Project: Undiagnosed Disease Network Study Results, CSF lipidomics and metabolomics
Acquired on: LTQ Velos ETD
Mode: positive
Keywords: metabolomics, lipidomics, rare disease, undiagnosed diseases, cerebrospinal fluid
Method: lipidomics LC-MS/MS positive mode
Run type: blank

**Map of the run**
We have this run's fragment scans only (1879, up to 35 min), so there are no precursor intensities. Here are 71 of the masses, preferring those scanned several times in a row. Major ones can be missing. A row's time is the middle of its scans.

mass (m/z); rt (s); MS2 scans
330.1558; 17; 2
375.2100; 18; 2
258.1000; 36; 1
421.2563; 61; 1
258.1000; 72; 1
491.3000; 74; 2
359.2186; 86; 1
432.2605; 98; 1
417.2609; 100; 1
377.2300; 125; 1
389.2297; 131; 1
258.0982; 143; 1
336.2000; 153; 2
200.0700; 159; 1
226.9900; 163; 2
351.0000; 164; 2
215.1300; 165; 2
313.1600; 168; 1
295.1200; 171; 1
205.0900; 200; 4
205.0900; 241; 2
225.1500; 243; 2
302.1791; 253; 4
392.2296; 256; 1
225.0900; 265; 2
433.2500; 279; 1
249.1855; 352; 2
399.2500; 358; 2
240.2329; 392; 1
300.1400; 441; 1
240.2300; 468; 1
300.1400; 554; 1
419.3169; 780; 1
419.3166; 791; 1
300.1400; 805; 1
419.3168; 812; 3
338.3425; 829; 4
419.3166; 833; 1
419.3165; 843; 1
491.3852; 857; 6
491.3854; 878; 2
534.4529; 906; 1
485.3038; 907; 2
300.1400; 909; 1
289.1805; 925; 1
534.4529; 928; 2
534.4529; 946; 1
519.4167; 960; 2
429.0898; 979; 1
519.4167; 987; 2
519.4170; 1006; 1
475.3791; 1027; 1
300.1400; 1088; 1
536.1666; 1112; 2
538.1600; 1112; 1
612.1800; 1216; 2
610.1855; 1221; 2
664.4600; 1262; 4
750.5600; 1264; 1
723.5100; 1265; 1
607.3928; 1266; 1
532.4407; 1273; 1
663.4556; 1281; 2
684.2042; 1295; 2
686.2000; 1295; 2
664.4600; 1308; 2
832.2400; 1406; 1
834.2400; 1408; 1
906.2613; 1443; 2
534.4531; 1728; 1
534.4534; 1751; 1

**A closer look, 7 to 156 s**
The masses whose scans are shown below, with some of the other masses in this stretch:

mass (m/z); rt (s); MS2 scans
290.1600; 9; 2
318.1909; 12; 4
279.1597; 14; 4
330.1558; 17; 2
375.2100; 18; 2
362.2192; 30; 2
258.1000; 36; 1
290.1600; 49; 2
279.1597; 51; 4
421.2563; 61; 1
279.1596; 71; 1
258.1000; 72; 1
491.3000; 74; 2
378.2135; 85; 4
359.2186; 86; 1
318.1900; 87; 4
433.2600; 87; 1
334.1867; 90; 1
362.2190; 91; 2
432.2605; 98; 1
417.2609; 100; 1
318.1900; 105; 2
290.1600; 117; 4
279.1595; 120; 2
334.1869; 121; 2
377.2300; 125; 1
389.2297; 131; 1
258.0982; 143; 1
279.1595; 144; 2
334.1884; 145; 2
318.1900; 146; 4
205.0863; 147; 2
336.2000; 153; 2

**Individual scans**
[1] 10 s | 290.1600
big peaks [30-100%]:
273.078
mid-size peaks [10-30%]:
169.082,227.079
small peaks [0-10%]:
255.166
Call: Composition C13H24NO6+; not identified further. A better scan would help confirm this. Much of the strong signal is not assigned to this ion.

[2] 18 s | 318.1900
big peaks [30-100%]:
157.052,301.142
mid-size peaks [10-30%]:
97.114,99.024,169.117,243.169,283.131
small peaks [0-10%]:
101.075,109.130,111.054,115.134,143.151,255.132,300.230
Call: Composition C15H28NO6+; not identified further. A better scan would help confirm this. Much of the strong signal is not assigned to this ion.

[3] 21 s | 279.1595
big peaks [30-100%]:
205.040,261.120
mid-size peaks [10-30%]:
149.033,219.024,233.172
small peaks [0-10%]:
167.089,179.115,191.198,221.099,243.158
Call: Composition C16H23O4+; not identified further. A better scan would help confirm this. Much of the strong signal is not assigned to this ion.

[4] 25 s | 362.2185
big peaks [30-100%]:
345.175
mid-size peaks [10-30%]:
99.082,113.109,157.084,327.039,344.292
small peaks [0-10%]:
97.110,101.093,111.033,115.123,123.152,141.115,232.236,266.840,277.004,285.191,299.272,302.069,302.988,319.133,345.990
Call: Fragments with one fitting formula: 115.123 C6H15N2+, 113.109 C6H13N2+. No confident formula. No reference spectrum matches.

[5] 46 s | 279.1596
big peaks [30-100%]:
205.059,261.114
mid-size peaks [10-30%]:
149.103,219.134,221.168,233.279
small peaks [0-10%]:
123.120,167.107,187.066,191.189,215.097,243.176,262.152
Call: Composition C16H23O4+; not identified further. A better scan would help confirm this. Much of the strong signal is not assigned to this ion.

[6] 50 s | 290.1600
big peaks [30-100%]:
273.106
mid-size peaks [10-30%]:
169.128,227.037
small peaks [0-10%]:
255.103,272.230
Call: Composition C13H24NO6+; not identified further. A better scan would help confirm this. Much of the strong signal is not assigned to this ion.

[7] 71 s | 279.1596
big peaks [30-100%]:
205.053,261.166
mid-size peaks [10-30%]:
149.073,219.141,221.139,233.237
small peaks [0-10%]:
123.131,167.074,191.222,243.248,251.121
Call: Composition C16H23O4+; not identified further. A better scan would help confirm this. Much of the strong signal is not assigned to this ion.

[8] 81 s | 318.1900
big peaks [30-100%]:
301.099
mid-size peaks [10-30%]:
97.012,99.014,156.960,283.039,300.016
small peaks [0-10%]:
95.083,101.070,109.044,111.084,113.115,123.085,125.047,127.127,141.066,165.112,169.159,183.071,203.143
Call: Composition C15H28NO6+; not identified further. A better scan would help confirm this. Much of the strong signal is not assigned to this ion.

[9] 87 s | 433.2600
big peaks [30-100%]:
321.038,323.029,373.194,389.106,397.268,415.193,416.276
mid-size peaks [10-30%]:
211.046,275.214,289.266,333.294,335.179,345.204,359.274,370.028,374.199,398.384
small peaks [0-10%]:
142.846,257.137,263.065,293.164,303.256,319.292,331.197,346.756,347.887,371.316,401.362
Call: Ion formula probably C25H37O6+. A better scan would help confirm this. Much of the strong signal is not assigned to this ion.

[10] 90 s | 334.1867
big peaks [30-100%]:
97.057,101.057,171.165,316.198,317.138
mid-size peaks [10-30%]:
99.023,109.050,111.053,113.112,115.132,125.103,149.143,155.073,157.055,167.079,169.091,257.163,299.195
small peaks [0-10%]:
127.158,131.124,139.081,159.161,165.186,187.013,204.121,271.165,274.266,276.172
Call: Ion formula probably C15H28NO7+. A better scan would help confirm this. Much of the strong signal is not assigned to this ion.

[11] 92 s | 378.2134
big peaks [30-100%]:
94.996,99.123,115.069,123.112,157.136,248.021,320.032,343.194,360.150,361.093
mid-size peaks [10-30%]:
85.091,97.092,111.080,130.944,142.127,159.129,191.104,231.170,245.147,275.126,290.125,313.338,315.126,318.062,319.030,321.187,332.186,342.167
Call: Ion formula probably C17H32NO8+. A better scan would help confirm this. Much of the strong signal is not assigned to this ion.

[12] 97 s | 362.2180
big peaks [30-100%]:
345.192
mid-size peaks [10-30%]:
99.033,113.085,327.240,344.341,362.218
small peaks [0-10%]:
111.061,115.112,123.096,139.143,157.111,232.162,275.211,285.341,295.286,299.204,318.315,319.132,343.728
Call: Neutral losses: NH3 to 345.192. Tentative formulas, best first: C17H32NO7+, score 0.35. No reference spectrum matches.

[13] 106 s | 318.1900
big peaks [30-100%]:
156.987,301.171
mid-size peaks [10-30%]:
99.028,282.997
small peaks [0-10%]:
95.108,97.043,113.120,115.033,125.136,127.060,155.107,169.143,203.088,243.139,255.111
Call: Composition C15H28NO6+; not identified further. A better scan would help confirm this. Much of the strong signal is not assigned to this ion.

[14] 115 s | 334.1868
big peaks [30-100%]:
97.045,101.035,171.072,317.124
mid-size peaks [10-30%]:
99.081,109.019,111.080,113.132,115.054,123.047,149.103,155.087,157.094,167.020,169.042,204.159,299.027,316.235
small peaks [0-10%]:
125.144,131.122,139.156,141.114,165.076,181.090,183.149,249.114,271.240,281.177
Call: Fragments with one fitting formula: 155.087 C12H11+, 115.054 C9H7+, 113.132 C8H17+. No confident formula. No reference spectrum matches.

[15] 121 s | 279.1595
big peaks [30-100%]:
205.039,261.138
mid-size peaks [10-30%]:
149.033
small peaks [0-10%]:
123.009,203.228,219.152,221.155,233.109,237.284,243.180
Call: Composition C16H23O4+; not identified further. A better scan would help confirm this. Much of the strong signal is not assigned to this ion.

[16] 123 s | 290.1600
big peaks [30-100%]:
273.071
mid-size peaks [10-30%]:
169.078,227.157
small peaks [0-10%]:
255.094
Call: Composition C13H24NO6+; not identified further. A better scan would help confirm this. Much of the strong signal is not assigned to this ion.

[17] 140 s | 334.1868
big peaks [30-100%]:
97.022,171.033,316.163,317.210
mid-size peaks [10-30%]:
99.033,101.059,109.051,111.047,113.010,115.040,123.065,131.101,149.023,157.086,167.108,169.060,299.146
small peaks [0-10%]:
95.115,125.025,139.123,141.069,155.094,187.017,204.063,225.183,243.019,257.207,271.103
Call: Ion formula probably C15H28NO7+. A better scan would help confirm this.

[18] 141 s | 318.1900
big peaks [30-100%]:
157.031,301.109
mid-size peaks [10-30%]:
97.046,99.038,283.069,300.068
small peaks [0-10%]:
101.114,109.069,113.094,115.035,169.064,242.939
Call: Composition C15H28NO6+; not identified further. A better scan would help confirm this. Much of the strong signal is not assigned to this ion.

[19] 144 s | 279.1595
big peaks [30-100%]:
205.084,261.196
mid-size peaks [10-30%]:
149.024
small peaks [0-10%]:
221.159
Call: Ion formula probably C16H23O4+. A better scan would help confirm this.

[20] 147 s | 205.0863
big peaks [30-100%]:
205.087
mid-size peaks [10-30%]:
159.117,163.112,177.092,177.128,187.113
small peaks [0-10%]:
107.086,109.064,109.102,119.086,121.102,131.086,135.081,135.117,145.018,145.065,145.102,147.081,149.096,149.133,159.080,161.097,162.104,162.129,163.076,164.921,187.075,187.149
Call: Ion formula probably C12H13O3+. A better scan would help confirm this.

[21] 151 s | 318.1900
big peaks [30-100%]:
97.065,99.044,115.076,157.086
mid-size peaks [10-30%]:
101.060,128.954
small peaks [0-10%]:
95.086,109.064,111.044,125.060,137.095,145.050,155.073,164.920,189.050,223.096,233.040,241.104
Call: C15H28NO6+; most likely C15H24O6 as [M+NH4]+. No structure assigned.
Annotated peaks:
- 223.096 C12H15O4+
- 157.086 C8H13O3+
- 145.050 C6H9O4+
- 137.095 C9H13O+
- 125.060 C7H9O2+
- 115.076 C6H11O2+
- 111.044 C6H7O2+
- 109.064 C7H9O+
- 101.060 C5H9O2+
- 99.044 C5H7O2+
- 97.065 C6H9O+
- 95.086 C7H11+

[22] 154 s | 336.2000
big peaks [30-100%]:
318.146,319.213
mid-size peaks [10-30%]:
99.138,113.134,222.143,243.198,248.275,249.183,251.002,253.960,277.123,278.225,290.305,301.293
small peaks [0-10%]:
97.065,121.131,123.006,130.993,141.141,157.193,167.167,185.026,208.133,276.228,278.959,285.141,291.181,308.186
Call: Ion formula probably C15H30NO7+. This ion alone may not settle the call. Much of the strong signal is not assigned to this ion.

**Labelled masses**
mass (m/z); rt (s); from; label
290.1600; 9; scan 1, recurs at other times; probably C13H24NO6+ (the spectrum may be mixed) (perhaps background, or a peak's tail)
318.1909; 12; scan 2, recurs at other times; probably C15H28NO6+ (the spectrum may be mixed) (perhaps background, or a peak's tail)
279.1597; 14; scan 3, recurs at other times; probably C16H23O4+ (the spectrum may be mixed) (perhaps background, or a peak's tail)
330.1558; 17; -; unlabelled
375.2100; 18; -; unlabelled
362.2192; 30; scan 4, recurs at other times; unlabelled (perhaps background, or a peak's tail)
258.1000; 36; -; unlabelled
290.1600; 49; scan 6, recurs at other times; probably C13H24NO6+ (the spectrum may be mixed) (perhaps background, or a peak's tail)
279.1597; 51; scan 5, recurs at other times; probably C16H23O4+ (the spectrum may be mixed) (perhaps background, or a peak's tail)
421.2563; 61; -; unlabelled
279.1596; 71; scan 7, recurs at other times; probably C16H23O4+ (the spectrum may be mixed) (perhaps background, or a peak's tail)
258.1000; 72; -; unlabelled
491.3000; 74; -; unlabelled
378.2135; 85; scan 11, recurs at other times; tentatively C17H32NO8+ (the spectrum may be mixed) (perhaps background, or a peak's tail)
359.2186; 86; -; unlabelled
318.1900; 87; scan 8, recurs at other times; probably C15H28NO6+ (the spectrum may be mixed) (perhaps background, or a peak's tail)
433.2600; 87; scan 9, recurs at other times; tentatively C25H37O6+ (the spectrum may be mixed) (perhaps background, or a peak's tail)
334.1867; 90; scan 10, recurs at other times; tentatively C15H28NO7+ (the spectrum may be mixed) (perhaps background, or a peak's tail)
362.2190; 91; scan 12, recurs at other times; unlabelled (perhaps background, or a peak's tail)
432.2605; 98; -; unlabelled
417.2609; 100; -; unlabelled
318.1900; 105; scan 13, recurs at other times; probably C15H28NO6+ (the spectrum may be mixed) (perhaps background, or a peak's tail)
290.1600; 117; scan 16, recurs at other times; probably C13H24NO6+ (the spectrum may be mixed) (perhaps background, or a peak's tail)
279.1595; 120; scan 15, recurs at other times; probably C16H23O4+ (the spectrum may be mixed) (perhaps background, or a peak's tail)
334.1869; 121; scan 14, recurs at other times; unlabelled (perhaps background, or a peak's tail)
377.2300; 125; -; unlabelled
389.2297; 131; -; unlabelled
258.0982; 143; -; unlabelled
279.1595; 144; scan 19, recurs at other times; tentatively C16H23O4+ (perhaps background, or a peak's tail)
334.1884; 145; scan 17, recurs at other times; tentatively C15H28NO7+ (perhaps background, or a peak's tail)
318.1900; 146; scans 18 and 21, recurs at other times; probably C15H24O6 [M+NH4]+ (perhaps background, or a peak's tail)
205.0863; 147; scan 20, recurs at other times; tentatively C12H13O3+ (perhaps background, or a peak's tail)
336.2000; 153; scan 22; tentatively C15H30NO7+ (the spectrum may be mixed)